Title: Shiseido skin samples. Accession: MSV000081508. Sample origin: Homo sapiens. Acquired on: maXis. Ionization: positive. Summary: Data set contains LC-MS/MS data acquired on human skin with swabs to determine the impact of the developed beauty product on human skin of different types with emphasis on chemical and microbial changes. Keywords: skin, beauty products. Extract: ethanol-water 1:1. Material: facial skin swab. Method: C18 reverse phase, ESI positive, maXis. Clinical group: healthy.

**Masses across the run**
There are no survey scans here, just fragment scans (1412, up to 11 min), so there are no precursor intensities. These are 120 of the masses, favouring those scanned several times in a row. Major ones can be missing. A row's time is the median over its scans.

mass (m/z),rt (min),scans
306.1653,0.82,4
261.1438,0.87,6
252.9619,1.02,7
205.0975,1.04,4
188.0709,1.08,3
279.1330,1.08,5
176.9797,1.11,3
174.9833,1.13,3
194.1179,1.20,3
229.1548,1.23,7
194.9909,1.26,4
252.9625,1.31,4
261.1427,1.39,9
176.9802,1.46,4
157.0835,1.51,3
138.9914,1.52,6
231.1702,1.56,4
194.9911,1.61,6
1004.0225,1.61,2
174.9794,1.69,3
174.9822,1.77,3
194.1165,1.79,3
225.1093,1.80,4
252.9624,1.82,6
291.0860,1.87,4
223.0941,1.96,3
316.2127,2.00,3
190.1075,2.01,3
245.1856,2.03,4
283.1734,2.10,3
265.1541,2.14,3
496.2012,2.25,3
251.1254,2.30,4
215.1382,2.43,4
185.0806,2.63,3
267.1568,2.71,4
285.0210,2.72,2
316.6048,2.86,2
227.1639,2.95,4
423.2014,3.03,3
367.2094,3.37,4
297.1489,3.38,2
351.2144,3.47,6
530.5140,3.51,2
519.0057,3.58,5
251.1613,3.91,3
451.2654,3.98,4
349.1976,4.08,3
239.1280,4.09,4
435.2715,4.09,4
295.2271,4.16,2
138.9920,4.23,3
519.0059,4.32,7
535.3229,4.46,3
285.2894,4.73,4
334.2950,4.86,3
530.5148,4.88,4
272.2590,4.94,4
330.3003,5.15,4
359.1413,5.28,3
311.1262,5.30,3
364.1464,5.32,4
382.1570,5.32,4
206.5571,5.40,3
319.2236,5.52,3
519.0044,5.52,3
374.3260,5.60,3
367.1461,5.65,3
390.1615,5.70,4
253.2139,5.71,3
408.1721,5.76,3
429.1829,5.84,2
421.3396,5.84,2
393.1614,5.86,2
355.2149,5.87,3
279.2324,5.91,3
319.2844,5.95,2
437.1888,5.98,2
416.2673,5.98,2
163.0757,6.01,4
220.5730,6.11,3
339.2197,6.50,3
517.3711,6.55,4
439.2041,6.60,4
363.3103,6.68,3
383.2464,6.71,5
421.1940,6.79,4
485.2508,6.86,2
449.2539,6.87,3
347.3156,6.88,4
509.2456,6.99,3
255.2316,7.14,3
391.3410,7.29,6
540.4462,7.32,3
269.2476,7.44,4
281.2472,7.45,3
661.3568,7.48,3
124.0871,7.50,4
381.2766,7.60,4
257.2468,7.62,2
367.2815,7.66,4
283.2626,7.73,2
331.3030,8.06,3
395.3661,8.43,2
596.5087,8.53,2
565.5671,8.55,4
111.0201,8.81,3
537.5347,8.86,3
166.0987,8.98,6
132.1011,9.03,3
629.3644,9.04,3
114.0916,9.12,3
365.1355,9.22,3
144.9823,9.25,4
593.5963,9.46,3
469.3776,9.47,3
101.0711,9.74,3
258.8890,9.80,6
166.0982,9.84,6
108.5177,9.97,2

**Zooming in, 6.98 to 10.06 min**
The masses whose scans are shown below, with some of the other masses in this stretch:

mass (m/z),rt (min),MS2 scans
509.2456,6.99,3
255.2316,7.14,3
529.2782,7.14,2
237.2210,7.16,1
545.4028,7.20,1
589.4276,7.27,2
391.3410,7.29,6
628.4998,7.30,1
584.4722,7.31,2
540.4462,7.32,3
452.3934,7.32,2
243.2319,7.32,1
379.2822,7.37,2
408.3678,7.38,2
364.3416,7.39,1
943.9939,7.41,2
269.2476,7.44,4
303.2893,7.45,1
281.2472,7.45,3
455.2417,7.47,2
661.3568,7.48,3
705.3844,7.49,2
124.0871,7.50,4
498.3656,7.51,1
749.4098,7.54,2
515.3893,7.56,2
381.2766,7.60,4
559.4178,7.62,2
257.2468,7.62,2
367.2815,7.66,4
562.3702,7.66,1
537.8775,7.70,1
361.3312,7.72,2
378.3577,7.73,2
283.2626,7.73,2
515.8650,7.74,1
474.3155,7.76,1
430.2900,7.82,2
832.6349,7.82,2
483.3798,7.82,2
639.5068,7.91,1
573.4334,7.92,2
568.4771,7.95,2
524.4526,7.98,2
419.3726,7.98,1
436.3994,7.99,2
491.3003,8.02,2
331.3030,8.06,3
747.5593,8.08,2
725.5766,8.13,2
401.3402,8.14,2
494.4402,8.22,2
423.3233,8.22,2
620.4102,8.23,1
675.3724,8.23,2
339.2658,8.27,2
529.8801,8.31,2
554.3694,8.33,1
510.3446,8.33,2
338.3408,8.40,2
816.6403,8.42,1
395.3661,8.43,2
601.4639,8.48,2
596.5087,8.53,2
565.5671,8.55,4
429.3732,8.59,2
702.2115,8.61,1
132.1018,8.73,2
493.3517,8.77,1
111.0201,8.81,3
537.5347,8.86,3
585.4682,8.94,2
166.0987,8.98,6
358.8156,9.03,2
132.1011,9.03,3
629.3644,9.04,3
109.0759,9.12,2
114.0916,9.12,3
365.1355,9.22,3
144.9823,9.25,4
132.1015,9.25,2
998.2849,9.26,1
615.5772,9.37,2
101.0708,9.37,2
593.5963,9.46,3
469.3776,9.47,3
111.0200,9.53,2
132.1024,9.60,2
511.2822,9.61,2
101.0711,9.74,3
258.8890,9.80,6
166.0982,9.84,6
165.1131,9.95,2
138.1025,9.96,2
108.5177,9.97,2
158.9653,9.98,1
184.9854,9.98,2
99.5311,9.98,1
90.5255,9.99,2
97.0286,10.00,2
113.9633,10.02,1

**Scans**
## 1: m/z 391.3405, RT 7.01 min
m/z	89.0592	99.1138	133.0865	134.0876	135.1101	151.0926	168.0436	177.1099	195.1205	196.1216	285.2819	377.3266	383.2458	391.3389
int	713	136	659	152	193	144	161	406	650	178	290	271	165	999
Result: Tentative composition C22H47O5+. A better scan would help confirm this.

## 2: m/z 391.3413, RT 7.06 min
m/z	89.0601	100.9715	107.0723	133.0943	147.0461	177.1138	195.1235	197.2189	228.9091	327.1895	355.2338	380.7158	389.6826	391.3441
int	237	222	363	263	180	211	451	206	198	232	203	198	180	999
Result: Tentative composition C22H47O5+. A better scan would help confirm this.

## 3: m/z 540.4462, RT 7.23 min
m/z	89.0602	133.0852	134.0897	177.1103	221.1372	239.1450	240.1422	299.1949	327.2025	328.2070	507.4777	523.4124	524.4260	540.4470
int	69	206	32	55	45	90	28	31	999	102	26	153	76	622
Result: Ion C28H62NO8+, likely [M+NH4]+ of C28H58O8; structure open.
Chance of each structure for C28H58O8 [M+NH4]+:
CCCCCCCCCCCCCCOCCOCCOCCOCCOCCOCCOCCO, p=10%
CCCCCCCCCCCCC(C)OCCOCCOCCOCCOCCOCCOCCO (in silico), p=4%
something else, p=86%
Peak assignments:
540.4470: C28H62NO8+ (precursor)
327.2025: C14H31O8+

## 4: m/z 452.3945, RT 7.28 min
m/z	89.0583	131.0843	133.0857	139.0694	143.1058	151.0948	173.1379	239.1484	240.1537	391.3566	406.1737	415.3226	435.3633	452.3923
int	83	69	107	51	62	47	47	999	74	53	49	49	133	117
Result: Tentative composition C24H54NO6+.
Chance of each structure for C24H50O6 [M+NH4]+:
CCCCCCCCCCCCCCOCCOCCOCCOCCOCCO, p=20%
something else, p=80%
Peak assignments:
452.3923: C24H54NO6+ (precursor)
435.3633: C24H51O6+ (loss of NH3)
239.1484: C10H23O6+
151.0948: C6H15O4+
143.1058: C8H15O2+
131.0843: C10H11+

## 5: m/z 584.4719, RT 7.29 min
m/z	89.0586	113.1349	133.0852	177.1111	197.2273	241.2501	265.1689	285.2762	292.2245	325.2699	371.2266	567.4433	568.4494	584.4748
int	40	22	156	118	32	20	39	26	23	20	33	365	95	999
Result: Ion C30H66NO9+, likely [M+NH4]+ of C30H62O9; structure open. Class: Organooxygen compounds.
Chance of each structure for C30H62O9 [M+NH4]+:
CCCCCCCCCCCCCCOCCOCCOCCOCCOCCOCCOCCOCCO, p=51%
something else, p=49%
Peak assignments:
584.4748: C30H66NO9+ (precursor)
567.4433: C30H63O9+ (loss of NH3)
371.2266: C16H35O9+
285.2762: C18H37O2+
241.2501: C16H33O+
197.2273: C14H29+
177.1111: C8H17O4+
133.0852: C6H13O3+
89.0586: C4H9O2+

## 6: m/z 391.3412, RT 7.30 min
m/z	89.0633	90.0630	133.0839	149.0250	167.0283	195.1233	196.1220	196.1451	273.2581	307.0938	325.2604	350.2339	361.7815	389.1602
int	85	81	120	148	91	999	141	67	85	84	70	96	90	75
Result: Ion C22H47O5+, likely [M+H]+ of C22H46O5; structure open. A better scan would help confirm this.
Chance of each structure for C22H46O5 [M+H]+:
2-[2-[2-(2-tetradecoxyethoxy)ethoxy]ethoxy]ethanol, CCCCCCCCCCCCCCOCCOCCOCCOCCO, p=31%
2-[2-[2-(2-tetradecan-6-yloxyethoxy)ethoxy]ethoxy]ethanol, CCCCCCCCC(CCCCC)OCCOCCOCCOCCO, p=6%
2-[2-[2-(2-tetradecan-7-yloxyethoxy)ethoxy]ethoxy]ethanol, CCCCCCCC(CCCCCC)OCCOCCOCCOCCO, p=4%
something else, p=59%
Peak assignments:
273.2581: C20H33+
195.1233: C8H19O5+

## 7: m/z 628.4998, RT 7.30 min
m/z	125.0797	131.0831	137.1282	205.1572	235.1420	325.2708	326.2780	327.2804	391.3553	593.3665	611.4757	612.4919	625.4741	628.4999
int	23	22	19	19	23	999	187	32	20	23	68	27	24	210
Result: Formula candidates: C38H66N3O4+, score 0.17. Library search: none.

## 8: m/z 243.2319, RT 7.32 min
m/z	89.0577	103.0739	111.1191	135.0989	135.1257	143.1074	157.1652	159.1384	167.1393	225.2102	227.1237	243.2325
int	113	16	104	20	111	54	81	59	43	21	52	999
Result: Tentative composition C15H31O2+. A better scan would help confirm this.

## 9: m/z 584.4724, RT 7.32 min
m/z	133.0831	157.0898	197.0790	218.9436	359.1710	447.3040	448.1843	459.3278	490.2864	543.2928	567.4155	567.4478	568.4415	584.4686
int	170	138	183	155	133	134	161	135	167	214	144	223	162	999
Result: Ion formula C30H66NO9+; adduct and structure open. A better scan would help confirm this.

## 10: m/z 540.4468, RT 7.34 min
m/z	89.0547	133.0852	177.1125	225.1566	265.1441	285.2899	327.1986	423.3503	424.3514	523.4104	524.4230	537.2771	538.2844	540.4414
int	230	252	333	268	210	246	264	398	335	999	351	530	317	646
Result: Tentative composition C28H62NO8+. A better scan would help confirm this.

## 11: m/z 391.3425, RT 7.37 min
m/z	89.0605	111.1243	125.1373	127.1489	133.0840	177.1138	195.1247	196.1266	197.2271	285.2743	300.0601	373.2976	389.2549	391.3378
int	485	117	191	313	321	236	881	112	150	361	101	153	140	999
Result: Ion C22H47O5+, likely [M+H]+ of C22H46O5; structure open. A better scan would help confirm this.
Chance of each structure for C22H46O5 [M+H]+:
2-[2-[2-(2-tetradecoxyethoxy)ethoxy]ethoxy]ethanol, CCCCCCCCCCCCCCOCCOCCOCCOCCO, p=24%
2-[2-[2-(2-tetradecan-6-yloxyethoxy)ethoxy]ethoxy]ethanol, CCCCCCCCC(CCCCC)OCCOCCOCCOCCO, p=5%
1-[2-[2-[2-(2-hexoxyethoxy)ethoxy]ethoxy]ethoxy]octane, CCCCCCCCOCCOCCOCCOCCOCCCCCC, p=4%
2-[2-[2-(2-tetradecan-7-yloxyethoxy)ethoxy]ethoxy]ethanol, CCCCCCCC(CCCCCC)OCCOCCOCCOCCO, p=4%
1-[2-[2-[2-(2-heptoxyethoxy)ethoxy]ethoxy]ethoxy]heptane, CCCCCCCOCCOCCOCCOCCOCCCCCCC, p=4%
something else, p=59%
Peak assignments:
391.3378: C22H47O5+ (precursor)
197.2271: C14H29+
195.1247: C8H19O5+
127.1489: C9H19+

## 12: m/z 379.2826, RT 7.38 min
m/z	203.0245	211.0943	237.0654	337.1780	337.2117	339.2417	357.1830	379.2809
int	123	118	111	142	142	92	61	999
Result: Ion formula C21H40NaO4+; adduct and structure open. This ion alone may not settle the call.

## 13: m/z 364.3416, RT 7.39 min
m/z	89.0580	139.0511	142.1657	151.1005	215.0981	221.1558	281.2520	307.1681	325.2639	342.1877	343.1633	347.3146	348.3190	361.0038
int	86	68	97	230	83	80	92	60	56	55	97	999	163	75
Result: Tentative composition C20H46NO4+. This ion alone may not settle the call.
Peak assignments:
347.3146: C20H43O4+ (loss of NH3)

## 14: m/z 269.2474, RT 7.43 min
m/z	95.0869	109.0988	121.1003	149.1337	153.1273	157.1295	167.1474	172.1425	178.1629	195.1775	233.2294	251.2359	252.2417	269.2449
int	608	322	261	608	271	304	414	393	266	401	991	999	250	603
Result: Ion formula C17H33O2+; adduct and structure open. Some main peaks are unassigned, so the spectrum may be mixed.

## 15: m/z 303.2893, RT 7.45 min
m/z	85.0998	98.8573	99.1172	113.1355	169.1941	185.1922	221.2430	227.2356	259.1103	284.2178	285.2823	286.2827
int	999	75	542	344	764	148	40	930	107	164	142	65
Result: Formula candidates: C18H39O3+, score 0.86. If right, neutral C18H38O3, [M+H]+. Under C18H39O3+: assigned product ions: 285.2823 C18H37O2+, 227.2356 C15H31O+, 185.1922 C12H25O+, 169.1941 C12H25+, 99.1172 C7H15+, 85.0998 C6H13+. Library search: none.

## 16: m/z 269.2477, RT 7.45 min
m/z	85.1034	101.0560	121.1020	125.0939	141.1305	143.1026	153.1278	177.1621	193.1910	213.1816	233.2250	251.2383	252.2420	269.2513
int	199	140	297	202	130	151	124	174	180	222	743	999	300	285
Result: Ion C17H33O2+, likely [M+H]+ of C17H32O2; structure open.
Peak assignments:
251.2383: C17H31O+ (loss of H2O)
233.2250: C17H29+ (loss of 2 H2O)
153.1278: C10H17O+
121.1020: C9H13+

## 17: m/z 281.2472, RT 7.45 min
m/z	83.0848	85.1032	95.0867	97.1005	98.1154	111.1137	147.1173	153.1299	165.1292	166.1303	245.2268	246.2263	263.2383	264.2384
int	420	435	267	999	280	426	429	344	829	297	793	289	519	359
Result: Ion formula C18H33O2+; adduct and structure open. Some main peaks are unassigned, so the spectrum may be mixed.

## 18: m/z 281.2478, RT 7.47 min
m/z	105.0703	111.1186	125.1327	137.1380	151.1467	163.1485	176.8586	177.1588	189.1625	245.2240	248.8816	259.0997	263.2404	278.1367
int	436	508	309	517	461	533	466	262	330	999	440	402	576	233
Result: Ion C18H33O2+, likely [M+H]+ of C18H32O2; structure open.
Peak assignments:
245.2240: C18H29+ (loss of 2 H2O)
163.1485: C12H19+
151.1467: C11H19+
125.1327: C9H17+
111.1186: C8H15+
105.0703: C8H9+

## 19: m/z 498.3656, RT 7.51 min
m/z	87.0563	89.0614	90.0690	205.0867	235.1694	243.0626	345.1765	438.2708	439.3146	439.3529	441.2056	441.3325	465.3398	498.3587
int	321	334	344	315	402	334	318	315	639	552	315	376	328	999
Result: Fragments with one fitting formula: 89.0614 C4H9O2+, 87.0563 C3H7N2O+. Commonly read as 89.0614 (polyethylene glycol unit), though other structures fit. No confident formula. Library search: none.

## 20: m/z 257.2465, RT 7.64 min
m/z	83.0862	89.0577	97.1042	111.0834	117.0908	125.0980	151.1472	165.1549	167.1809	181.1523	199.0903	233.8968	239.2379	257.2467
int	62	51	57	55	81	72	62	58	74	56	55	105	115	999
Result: Tentative composition C16H33O2+.

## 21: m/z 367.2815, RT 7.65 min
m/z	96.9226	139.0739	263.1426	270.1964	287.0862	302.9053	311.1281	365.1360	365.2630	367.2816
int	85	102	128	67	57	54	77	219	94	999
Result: Ion formula C20H40NaO4+; adduct and structure open. This ion alone may not settle the call.

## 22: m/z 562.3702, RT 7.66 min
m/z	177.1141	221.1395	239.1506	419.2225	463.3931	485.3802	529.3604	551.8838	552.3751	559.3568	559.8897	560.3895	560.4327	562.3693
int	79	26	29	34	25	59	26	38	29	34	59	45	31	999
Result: No confident formula. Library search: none.

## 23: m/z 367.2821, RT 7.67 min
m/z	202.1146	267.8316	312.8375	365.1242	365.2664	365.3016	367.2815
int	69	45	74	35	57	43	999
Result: Ion formula C20H40NaO4+; adduct and structure open. This ion alone may not settle the call.

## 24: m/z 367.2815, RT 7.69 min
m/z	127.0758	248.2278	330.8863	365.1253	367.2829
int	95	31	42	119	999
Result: Ion formula C20H40NaO4+; adduct and structure open. This ion alone may not settle the call.

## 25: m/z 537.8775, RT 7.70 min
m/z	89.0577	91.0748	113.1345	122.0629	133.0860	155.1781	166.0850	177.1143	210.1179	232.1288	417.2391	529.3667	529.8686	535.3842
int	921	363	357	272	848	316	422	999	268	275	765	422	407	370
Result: Fragments with one fitting formula: 155.1781 C11H23+, 113.1345 C8H17+, 91.0748 C4H11O2+. No confident formula. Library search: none.

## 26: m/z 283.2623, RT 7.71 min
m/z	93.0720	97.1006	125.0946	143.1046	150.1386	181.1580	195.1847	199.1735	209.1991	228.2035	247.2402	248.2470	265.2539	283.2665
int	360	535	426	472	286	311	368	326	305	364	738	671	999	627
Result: Ion formula C18H35O2+; adduct and structure open.

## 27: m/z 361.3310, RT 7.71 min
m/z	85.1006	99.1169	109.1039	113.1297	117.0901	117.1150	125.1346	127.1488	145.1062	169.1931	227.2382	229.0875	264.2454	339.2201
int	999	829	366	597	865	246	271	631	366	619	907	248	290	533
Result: Fragments with one fitting formula: 127.1488 C9H19+, 117.1150 C4H13N4+, 99.1169 C7H15+, 85.1006 C6H13+. No confident formula. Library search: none.

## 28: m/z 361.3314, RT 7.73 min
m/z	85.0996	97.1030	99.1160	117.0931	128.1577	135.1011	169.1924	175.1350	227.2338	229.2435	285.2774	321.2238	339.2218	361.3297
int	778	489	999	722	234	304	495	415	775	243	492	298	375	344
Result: Tentative composition C21H45O4+.
Chance of each structure for C21H44O4 [M+H]+:
2-[2-(2-dodecoxypropoxy)propoxy]propan-1-ol, CCCCCCCCCCCCOC(C)COC(C)COC(C)CO, p=28%
CCCCCCCCCCCCCC(O)COC(C)COC(C)CO, p=8%
1-[1-(1-dodecoxypropan-2-yloxy)propan-2-yloxy]propan-2-ol, CCCCCCCCCCCCOCC(C)OCC(C)OCC(C)O, p=7%
something else, p=57%
Peak assignments:
361.3297: C21H45O4+ (precursor)
285.2774: C18H37O2+ (loss of C3H8O2)
175.1350: C9H19O3+
135.1011: C6H15O3+
99.1160: C7H15+
97.1030: C7H13+
85.0996: C6H13+

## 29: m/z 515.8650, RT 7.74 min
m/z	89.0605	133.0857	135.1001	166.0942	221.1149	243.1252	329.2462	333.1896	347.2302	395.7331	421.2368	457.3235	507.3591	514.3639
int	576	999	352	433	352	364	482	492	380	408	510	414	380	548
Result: Fragments with one fitting formula: 135.1001 C6H15O3+, 89.0605 C4H9O2+. Commonly read as 89.0605 (polyethylene glycol unit), though other structures fit. No confident formula. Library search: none.

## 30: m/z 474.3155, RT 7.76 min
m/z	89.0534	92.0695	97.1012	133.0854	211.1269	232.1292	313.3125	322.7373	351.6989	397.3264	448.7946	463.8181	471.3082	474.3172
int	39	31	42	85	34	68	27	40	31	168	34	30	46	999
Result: Fragments with one fitting formula: 97.1012 C7H13+, 92.0695 C3H10NO2+. No confident formula. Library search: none.

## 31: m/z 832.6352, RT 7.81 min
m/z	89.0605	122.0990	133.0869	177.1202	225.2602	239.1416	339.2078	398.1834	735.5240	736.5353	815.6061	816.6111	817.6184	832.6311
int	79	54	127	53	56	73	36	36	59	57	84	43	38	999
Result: Losses from the precursor: NH3 to 815.6061. Fragments with one fitting formula: 89.0605 C4H9O2+. Commonly read as 89.0605 (polyethylene glycol unit), though other structures fit. No confident formula. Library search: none.

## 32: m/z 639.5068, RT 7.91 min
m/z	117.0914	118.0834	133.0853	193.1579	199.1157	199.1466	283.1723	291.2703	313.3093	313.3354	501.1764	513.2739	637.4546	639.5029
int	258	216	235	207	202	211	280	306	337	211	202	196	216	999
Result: Tentative composition C34H71O10+. This ion alone may not settle the call.

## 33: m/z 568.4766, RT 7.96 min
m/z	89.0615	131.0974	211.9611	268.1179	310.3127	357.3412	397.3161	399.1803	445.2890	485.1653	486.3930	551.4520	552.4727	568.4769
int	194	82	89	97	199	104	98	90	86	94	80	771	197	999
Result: Ion formula C30H66NO8+; adduct and structure open. A better scan would help confirm this.
Peak assignments:
568.4769: C30H66NO8+ (precursor)
551.4520: C30H63O8+ (loss of NH3)
310.3127: C20H40NO+

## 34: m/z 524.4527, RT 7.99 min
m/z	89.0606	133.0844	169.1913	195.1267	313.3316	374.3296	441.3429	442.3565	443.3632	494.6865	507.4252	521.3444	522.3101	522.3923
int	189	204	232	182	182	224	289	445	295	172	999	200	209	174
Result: Ion formula C28H62NO7+; adduct and structure open. A better scan would help confirm this. Some main peaks are unassigned, so the spectrum may be mixed.

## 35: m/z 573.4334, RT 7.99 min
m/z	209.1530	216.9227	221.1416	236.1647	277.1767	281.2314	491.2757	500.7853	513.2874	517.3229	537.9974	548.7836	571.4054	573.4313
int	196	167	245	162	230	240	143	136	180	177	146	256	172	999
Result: Tentative composition C30H62NaO8+. This ion alone may not settle the call. Some main peaks are unassigned, so the spectrum may be mixed.

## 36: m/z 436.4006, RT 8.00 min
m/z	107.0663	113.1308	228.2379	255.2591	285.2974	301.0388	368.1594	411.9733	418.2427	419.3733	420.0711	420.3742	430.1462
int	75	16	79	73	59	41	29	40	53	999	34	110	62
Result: Tentatively 2-[2-[2-(2-hexadecoxyethoxy)ethoxy]ethoxy]ethanol, CCCCCCCCCCCCCCCCOCCOCCOCCOCCO or a related isomer (C24H50O5, [M+NH4]+). A better scan would help confirm this.
Peak assignments:
419.3733: C24H51O5+ (loss of NH3)

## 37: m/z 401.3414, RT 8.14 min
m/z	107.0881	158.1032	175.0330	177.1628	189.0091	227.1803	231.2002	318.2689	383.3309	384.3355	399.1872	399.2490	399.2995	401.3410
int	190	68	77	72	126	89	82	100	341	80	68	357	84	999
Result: Ion C27H45O2+, likely [M+H]+ of C27H44O2; structure open.

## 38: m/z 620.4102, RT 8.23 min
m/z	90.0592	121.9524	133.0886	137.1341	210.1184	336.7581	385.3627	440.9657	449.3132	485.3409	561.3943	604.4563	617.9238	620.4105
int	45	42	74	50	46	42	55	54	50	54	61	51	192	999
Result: Fragments with one fitting formula: 137.1341 C10H17+. No confident formula. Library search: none.

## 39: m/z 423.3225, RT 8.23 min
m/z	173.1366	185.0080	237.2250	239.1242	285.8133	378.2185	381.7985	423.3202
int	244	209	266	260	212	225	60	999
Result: Elutes with scan 37, and together they fit one molecule, C27H44O2, as [M+H]+ there and [M+Na]+ here. So this ion is probably C27H44NaO2+.

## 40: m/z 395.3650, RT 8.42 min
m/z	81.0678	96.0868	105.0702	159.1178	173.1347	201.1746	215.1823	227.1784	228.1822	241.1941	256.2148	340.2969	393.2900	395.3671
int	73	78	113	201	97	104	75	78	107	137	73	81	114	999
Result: Tentative composition C29H47+. A better scan would help confirm this.

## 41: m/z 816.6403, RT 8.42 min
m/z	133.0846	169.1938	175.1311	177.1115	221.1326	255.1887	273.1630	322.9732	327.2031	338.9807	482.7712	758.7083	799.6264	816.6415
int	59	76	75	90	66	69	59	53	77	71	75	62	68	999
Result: Tentative composition C42H90NO13+.

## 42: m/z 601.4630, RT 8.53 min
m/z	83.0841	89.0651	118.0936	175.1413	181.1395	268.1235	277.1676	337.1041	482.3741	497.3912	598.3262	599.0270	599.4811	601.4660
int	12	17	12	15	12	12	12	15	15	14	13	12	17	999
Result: Tentative composition C32H66NaO8+. This ion alone may not settle the call.

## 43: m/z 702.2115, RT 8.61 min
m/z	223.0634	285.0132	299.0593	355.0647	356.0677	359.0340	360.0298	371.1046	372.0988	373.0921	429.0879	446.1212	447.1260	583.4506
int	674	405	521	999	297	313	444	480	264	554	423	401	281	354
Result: Reads as siloxane background ion. A better scan would help confirm this.

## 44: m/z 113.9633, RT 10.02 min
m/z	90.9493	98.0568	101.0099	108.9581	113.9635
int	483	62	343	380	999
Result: Reads as inorganic or metal-containing ion. A better scan would help confirm this.

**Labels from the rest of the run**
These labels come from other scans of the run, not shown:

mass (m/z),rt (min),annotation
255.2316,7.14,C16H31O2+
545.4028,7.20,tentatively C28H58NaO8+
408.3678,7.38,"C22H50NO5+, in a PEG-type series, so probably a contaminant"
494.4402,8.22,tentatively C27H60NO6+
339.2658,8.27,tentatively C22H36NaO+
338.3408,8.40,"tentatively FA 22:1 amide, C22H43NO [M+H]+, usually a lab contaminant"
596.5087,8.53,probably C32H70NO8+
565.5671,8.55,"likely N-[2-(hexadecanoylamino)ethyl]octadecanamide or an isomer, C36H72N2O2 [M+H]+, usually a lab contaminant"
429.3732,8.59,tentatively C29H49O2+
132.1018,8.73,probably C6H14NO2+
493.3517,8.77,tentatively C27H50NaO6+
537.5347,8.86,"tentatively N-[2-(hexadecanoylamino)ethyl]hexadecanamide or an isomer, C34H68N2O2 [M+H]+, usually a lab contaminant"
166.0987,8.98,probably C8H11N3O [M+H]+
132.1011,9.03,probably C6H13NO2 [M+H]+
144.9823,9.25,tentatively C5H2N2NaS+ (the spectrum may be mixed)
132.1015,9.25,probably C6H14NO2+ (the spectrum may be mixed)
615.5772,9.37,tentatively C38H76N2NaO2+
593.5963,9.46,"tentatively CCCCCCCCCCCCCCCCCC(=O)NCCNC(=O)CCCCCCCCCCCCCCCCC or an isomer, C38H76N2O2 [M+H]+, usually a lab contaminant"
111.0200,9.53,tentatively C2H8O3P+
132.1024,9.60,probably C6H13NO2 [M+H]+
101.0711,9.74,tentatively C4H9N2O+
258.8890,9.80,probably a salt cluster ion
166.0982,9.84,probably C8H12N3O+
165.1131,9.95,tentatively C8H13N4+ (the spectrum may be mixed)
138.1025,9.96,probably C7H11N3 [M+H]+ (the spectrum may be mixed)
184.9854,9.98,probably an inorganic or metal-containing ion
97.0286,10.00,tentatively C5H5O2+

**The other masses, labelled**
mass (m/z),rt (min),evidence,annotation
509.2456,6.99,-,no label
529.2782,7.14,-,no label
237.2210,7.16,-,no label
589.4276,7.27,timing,"probably [M+Na]+ of the molecule that gives 584.4722 (C30H62O9), in a PEG-type series, so probably a contaminant"
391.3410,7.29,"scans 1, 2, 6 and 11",probably C22H46O5 [M+H]+
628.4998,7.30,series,"likely a PEG-type polymer or detergent, in a series with steps of C2H4O"
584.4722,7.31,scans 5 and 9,"probably C30H62O9 [M+NH4]+, in a PEG-type series, so probably a contaminant"
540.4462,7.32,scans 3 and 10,"probably C28H58O8 [M+NH4]+, in a PEG-type series, so probably a contaminant"
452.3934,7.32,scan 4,"tentatively C24H54NO6+, in a PEG-type series, so probably a contaminant"
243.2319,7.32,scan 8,tentatively C15H31O2+
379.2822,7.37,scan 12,probably C21H40NaO4+
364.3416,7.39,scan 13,"tentatively C20H46NO4+, in a PEG-type series, so probably a contaminant"
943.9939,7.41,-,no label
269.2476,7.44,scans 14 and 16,probably C17H32O2 [M+H]+
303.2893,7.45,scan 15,no label
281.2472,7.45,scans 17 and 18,probably C18H32O2 [M+H]+
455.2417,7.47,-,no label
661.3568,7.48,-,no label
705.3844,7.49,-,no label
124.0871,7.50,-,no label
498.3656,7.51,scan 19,no label
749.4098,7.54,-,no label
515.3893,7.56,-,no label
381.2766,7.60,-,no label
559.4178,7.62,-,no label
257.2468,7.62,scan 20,tentatively C16H33O2+
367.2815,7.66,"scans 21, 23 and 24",probably C20H40NaO4+
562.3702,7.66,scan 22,no label
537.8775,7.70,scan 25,no label
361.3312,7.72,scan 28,tentatively C21H45O4+
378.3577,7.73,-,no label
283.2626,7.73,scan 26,probably C18H35O2+
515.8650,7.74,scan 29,no label
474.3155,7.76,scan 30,no label
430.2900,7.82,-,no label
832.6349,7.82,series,"likely a PEG-type polymer or detergent, in a series with steps of C2H4O"
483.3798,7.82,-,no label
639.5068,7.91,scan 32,tentatively C34H71O10+
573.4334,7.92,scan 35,tentatively C30H62NaO8+ (the spectrum may be mixed)
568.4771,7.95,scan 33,"probably C30H66NO8+, in a PEG-type series, so probably a contaminant"
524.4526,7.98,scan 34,"probably C28H62NO7+ (the spectrum may be mixed), in a PEG-type series, so probably a contaminant"
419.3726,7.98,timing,"probably [M+H]+ of the molecule that gives 436.3994 (C24H50O5), usually a lab contaminant"
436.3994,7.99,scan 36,"tentatively 2-[2-[2-(2-hexadecoxyethoxy)ethoxy]ethoxy]ethanol or an isomer, C24H50O5 [M+NH4]+, usually a lab contaminant"
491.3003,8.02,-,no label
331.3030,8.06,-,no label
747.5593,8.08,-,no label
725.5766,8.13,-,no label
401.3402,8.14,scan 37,probably C27H44O2 [M+H]+
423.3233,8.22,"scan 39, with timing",probably [M+Na]+ of the molecule that gives 401.3402 (C27H44O2)
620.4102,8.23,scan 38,no label
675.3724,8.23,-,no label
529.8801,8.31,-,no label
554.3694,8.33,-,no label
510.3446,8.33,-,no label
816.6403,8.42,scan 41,tentatively C42H90NO13+
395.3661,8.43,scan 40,tentatively C29H47+
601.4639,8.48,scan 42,tentatively C32H66NaO8+
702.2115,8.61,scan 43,probably a siloxane background ion
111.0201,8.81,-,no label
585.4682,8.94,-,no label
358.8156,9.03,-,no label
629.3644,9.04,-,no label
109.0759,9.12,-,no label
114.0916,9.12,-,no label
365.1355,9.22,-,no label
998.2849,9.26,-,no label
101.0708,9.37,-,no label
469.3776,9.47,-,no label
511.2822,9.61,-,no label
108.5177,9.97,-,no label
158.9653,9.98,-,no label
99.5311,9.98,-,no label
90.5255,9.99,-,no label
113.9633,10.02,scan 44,probably an inorganic or metal-containing ion

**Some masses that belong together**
- At 7.31 min, 2 masses probably come from one molecule, C30H62O9, in a PEG-type series, so probably a contaminant: 584.4722 [M+NH4]+ and 589.4276 [M+Na]+.
- At 7.99 min, 2 masses probably come from one molecule, tentatively 2-[2-[2-(2-hexadecoxyethoxy)ethoxy]ethoxy]ethanol or an isomer (C24H50O5), usually a lab contaminant: 436.3994 [M+NH4]+ and 419.3726 [M+H]+.
- At 8.14 min, 2 masses probably come from one molecule, C27H44O2: 401.3402 [M+H]+ and 423.3233 [M+Na]+.